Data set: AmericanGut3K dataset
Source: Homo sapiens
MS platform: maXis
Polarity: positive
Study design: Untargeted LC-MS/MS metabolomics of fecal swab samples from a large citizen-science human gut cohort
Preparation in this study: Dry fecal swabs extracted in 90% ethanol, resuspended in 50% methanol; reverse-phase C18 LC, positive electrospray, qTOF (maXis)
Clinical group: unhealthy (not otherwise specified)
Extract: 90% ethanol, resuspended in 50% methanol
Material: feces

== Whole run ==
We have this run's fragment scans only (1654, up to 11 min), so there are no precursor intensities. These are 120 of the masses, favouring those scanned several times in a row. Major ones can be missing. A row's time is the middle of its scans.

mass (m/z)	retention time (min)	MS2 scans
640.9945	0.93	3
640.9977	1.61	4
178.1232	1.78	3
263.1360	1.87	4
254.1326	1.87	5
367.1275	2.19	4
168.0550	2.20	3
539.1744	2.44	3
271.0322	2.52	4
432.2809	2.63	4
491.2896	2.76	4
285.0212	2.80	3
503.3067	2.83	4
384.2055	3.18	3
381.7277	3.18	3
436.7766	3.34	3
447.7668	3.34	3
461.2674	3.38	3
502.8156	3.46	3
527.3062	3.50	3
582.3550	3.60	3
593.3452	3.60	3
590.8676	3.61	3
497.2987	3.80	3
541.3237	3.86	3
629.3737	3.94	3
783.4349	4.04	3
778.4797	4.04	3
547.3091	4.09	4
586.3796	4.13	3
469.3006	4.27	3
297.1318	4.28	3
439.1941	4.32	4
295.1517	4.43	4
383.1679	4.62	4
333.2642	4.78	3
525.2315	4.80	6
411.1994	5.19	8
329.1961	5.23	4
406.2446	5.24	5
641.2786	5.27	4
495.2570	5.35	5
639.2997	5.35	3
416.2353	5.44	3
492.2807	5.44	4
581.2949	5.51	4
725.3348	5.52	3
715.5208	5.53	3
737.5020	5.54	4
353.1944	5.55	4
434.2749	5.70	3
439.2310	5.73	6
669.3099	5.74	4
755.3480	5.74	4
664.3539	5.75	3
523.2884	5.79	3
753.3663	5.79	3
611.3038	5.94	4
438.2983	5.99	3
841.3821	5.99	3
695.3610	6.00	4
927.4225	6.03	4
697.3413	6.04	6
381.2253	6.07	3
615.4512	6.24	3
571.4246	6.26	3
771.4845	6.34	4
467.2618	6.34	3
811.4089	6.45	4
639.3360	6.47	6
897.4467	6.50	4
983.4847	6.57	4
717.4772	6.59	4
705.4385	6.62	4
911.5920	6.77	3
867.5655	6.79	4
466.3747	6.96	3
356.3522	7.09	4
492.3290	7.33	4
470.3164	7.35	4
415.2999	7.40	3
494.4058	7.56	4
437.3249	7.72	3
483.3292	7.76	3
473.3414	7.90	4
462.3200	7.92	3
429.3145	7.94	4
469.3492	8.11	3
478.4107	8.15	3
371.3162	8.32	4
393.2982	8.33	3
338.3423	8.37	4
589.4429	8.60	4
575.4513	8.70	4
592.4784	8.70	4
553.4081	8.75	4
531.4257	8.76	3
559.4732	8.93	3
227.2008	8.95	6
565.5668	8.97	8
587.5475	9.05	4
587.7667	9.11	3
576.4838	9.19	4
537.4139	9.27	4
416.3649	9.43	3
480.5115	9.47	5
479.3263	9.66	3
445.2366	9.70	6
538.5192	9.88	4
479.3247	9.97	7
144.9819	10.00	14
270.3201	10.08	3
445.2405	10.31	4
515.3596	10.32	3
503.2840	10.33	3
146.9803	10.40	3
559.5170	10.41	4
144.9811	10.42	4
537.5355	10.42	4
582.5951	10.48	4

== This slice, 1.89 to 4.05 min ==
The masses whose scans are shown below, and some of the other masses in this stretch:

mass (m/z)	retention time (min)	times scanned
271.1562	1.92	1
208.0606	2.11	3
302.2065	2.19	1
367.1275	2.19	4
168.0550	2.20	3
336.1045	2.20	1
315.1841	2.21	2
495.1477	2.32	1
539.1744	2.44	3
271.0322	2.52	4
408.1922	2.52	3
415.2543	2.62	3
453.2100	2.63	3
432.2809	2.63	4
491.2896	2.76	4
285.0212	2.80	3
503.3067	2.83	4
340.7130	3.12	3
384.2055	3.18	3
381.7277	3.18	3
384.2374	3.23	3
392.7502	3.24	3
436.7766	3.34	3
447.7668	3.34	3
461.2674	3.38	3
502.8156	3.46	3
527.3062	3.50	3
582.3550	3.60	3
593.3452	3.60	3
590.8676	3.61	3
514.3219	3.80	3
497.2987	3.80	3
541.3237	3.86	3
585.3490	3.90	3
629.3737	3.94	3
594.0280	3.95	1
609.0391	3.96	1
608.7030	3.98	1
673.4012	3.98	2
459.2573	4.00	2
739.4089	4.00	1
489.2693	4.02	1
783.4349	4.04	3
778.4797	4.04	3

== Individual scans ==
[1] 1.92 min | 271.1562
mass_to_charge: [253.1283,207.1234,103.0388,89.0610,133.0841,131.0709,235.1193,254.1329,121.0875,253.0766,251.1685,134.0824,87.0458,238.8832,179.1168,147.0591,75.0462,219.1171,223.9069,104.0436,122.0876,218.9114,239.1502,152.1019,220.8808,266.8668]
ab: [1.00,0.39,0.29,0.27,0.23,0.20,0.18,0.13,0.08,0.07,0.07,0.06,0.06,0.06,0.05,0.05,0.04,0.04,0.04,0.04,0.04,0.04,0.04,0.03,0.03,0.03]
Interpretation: Small ions: 131.0709 C6H11O3+. Formula: undetermined. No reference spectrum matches.

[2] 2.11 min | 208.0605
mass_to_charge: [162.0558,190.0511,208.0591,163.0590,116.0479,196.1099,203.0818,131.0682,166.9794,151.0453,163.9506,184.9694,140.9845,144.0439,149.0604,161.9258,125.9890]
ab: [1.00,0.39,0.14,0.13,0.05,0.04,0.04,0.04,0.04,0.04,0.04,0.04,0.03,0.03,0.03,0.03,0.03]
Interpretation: The ion is C10H10NO4+. This scan alone may not settle the call.

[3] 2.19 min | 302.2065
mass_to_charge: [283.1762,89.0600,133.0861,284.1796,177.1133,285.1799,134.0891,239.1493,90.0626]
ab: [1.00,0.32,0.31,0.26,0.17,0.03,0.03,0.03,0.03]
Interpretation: Probably not a sample metabolite as such: magnesium adduct ion, MgC16H31O2Na+. (p = 0.53)

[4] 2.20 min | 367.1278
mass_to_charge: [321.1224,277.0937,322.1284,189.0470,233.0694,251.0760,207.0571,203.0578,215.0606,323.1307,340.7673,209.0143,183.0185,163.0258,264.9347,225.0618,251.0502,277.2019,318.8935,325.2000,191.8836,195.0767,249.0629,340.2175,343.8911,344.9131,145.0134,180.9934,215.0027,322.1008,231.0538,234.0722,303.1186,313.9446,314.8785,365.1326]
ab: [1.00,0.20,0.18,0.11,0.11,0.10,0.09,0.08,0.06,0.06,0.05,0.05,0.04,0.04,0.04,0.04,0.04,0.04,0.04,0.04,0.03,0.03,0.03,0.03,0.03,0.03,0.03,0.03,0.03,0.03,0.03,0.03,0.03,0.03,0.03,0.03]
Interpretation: Tentative composition C20H19N2O5+. This scan alone may not settle the call. (p = 0.90).
Annotated peaks: 321.1224 C19H17N2O3+ | 277.0937 C14H15NO5+• | 233.0694 C15H9N2O+

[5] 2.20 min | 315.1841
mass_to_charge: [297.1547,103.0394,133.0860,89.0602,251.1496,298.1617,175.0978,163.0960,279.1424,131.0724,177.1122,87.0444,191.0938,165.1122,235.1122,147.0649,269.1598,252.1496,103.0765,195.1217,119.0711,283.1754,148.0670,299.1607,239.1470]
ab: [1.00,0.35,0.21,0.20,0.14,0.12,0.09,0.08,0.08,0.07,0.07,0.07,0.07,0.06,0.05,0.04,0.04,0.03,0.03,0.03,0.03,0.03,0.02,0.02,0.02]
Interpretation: Probably not a sample metabolite as such: magnesium adduct ion, MgC15H31O3S+. (p = 0.50)

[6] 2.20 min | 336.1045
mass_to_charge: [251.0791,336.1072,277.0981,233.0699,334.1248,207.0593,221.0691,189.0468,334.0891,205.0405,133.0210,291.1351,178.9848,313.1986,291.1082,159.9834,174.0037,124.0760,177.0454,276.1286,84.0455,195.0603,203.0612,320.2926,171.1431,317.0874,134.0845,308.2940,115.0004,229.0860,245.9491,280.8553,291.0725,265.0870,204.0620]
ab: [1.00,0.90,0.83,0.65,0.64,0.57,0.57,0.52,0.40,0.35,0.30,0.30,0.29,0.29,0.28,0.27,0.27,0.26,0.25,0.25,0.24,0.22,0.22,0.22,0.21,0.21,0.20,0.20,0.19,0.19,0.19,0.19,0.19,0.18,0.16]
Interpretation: Mass differences fit C5H8O4 to 204.0620. Small ions: 124.0760 C7H10NO+. Formula: undetermined. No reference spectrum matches.

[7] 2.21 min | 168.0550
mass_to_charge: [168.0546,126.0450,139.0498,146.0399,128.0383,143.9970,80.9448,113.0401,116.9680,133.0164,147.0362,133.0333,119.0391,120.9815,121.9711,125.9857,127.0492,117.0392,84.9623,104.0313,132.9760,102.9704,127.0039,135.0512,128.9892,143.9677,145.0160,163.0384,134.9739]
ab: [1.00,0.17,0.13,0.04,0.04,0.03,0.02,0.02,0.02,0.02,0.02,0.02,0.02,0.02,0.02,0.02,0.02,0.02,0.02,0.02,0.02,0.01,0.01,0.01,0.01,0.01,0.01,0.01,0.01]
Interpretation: Mass differences fit C2H2O to 126.0450. Formula: undetermined. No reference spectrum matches.

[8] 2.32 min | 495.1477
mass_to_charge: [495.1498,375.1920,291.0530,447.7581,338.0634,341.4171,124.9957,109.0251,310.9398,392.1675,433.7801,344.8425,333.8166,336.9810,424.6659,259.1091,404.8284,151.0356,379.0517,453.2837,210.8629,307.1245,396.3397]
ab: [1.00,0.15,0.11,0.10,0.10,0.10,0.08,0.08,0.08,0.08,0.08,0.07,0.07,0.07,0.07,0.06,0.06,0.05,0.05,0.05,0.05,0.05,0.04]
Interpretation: Tentative composition C19H28KN4O9+. This ion alone may not settle the call.

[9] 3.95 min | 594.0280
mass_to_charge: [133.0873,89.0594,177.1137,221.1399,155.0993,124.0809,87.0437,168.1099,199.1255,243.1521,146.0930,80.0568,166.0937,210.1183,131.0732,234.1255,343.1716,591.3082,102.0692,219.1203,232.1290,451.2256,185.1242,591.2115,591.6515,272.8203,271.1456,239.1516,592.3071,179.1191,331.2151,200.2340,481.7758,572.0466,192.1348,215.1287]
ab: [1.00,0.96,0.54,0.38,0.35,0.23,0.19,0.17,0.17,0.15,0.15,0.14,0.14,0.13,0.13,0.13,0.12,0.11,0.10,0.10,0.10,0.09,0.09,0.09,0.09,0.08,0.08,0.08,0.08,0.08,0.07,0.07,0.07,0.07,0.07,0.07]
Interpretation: Small ions: 89.0594 C4H9O2+, 87.0437 C4H7O2+. Formula: undetermined. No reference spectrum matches.

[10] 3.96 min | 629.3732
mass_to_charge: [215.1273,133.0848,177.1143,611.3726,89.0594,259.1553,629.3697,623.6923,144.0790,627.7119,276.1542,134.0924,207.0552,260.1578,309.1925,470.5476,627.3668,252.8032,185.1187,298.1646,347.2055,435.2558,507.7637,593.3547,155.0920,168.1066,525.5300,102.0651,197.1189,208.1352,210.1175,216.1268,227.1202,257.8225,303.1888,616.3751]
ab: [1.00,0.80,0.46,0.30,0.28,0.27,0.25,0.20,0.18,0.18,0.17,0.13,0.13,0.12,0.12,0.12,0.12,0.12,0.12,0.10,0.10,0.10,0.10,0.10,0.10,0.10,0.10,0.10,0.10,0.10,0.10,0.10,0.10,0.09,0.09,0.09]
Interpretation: Tentative composition C29H57O14+. This scan alone may not settle the call.

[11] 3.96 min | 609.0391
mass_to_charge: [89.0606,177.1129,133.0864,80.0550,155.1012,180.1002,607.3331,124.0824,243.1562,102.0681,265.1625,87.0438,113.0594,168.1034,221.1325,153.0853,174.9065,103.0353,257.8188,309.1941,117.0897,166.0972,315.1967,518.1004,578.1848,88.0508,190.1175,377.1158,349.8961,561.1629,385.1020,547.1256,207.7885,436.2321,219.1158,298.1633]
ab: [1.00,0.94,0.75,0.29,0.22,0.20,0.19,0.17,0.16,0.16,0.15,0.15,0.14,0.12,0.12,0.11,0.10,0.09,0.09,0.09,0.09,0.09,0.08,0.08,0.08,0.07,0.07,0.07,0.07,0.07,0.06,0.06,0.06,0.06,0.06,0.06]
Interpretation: Small ions: 87.0438 C4H7O2+. Formula: undetermined. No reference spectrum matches.

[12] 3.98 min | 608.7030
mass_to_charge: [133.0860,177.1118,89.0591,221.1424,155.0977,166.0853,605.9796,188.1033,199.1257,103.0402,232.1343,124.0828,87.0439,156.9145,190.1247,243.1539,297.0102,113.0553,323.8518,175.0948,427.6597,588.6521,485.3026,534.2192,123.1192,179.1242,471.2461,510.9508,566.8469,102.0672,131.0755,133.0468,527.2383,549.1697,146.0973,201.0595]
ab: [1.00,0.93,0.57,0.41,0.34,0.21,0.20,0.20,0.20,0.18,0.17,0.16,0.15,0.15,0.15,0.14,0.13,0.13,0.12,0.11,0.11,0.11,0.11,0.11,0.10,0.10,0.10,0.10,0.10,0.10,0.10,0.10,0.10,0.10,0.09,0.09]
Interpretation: Small ions: 89.0591 C4H9O2+, 87.0439 C4H7O2+. Formula: undetermined. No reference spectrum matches.

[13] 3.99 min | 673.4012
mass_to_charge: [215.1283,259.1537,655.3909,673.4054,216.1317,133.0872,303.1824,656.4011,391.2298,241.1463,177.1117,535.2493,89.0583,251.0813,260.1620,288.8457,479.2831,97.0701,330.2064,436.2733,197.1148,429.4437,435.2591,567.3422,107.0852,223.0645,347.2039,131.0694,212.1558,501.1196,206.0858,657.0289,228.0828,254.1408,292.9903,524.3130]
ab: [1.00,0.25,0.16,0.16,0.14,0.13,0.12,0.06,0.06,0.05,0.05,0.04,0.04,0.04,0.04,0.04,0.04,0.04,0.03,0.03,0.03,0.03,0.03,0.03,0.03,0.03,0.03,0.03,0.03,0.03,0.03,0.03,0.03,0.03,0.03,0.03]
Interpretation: Tentative composition C31H61O15+. This scan alone may not settle the call. (p = 0.80).
Annotated peaks: 673.4054 C31H61O15+ (precursor) | 655.3909 C31H59O14+ | 391.2298 C19H35O8+ | 259.1537 C13H23O5+ | 215.1283 C11H19O4+

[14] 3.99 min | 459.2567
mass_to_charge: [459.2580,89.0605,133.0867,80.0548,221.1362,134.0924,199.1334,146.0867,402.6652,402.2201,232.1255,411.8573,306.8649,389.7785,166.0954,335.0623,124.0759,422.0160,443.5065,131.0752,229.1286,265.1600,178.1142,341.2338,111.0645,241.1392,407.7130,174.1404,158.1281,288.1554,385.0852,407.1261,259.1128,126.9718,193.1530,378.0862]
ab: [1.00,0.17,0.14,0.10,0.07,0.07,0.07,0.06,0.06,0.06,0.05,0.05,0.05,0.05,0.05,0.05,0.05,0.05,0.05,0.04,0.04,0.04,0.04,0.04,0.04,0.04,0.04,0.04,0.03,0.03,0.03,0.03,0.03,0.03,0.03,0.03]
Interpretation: Small ions: 158.1281 C7H16N3O+, 124.0759 C7H10NO+, 89.0605 C4H9O2+. Formula: undetermined. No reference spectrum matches.

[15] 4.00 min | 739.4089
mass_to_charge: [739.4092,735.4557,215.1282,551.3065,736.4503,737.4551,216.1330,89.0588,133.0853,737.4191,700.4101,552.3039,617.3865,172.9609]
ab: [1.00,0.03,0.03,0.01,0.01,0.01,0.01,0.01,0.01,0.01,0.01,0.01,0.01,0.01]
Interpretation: The ion is C33H64NaO16+. This ion alone may not settle the call.

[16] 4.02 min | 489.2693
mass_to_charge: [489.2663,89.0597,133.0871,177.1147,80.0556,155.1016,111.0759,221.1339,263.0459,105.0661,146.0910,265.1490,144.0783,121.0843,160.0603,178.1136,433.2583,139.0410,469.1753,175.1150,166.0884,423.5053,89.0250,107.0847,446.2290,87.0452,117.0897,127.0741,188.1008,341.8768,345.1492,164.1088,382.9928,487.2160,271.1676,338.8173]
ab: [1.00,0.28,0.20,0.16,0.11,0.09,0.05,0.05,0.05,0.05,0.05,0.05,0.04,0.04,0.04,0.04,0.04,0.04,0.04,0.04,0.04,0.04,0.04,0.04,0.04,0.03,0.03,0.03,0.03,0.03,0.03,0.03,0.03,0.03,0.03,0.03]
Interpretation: Small ions: 146.0910 C5H12N3O2+, 107.0847 C8H11+, 89.0597 C4H9O2+. Formula: undetermined. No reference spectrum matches.

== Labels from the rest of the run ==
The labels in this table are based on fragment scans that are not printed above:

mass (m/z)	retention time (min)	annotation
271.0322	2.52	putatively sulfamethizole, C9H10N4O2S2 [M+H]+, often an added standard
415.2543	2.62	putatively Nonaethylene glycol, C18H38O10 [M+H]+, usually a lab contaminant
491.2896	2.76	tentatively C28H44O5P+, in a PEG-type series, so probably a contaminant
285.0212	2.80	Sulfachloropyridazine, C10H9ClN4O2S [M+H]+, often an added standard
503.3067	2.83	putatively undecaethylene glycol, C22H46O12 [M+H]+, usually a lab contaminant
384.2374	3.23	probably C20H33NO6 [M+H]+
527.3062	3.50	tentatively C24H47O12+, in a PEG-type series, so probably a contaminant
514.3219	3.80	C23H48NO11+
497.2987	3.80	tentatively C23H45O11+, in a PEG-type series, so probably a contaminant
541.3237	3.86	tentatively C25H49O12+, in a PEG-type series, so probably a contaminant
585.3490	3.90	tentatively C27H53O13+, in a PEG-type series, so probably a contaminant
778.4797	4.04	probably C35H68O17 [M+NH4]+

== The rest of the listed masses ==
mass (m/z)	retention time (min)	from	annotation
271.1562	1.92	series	probably a PEG-type polymer or detergent, in a series with steps of C2H4O
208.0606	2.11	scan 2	probably C10H10NO4+
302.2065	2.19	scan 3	probably a magnesium adduct ion
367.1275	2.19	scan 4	tentatively C20H19N2O5+
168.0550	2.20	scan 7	not assigned
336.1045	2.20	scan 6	not assigned
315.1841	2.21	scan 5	probably a magnesium adduct ion, in a PEG-type series, so probably a contaminant
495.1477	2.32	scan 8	tentatively C19H28KN4O9+
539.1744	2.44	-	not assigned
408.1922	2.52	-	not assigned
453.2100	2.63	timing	probably [M+K]+ of the molecule that gives 415.2543 (putatively Nonaethylene glycol), usually a lab contaminant
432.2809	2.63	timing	probably [M+NH4]+ of the molecule that gives 415.2543 (putatively Nonaethylene glycol), usually a lab contaminant
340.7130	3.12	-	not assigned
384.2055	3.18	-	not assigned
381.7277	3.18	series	probably a PEG-type polymer or detergent, in a series with steps of C2H4O
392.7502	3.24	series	probably a PEG-type polymer or detergent, in a series with steps of C2H4O
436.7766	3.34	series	probably a PEG-type polymer or detergent, in a series with steps of C2H4O
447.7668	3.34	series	probably a PEG-type polymer or detergent, in a series with steps of C2H4O
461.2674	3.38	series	probably a PEG-type polymer or detergent, in a series with steps of C2H4O
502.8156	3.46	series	probably a PEG-type polymer or detergent, in a series with steps of C2H4O
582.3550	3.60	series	probably a PEG-type polymer or detergent, in a series with steps of C2H4O
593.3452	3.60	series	probably a PEG-type polymer or detergent, in a series with steps of C2H4O
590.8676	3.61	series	probably a PEG-type polymer or detergent, in a series with steps of C2H4O
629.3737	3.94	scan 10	tentatively C29H57O14+, in a PEG-type series, so probably a contaminant
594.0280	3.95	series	probably a PEG-type polymer or detergent, in a series with steps of C2H4O
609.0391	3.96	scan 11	not assigned
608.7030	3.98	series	probably a PEG-type polymer or detergent, in a series with steps of C2H4O
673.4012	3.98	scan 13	tentatively C31H61O15+, in a PEG-type series, so probably a contaminant
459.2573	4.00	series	probably a PEG-type polymer or detergent, in a series with steps of C2H4O
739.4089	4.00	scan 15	probably C33H64NaO16+
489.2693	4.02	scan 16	not assigned
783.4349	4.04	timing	probably [M+Na]+ of the molecule that gives 778.4797 (C35H68O17)

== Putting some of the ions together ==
- At 2.62 min, 3 masses probably come from one molecule, putatively Nonaethylene glycol (C18H38O10), usually a lab contaminant: 415.2543 [M+H]+, 432.2809 [M+NH4]+ and 453.2100 [M+K]+.
- At 4.04 min, 2 masses probably come from one molecule, C35H68O17: 778.4797 [M+NH4]+ and 783.4349 [M+Na]+.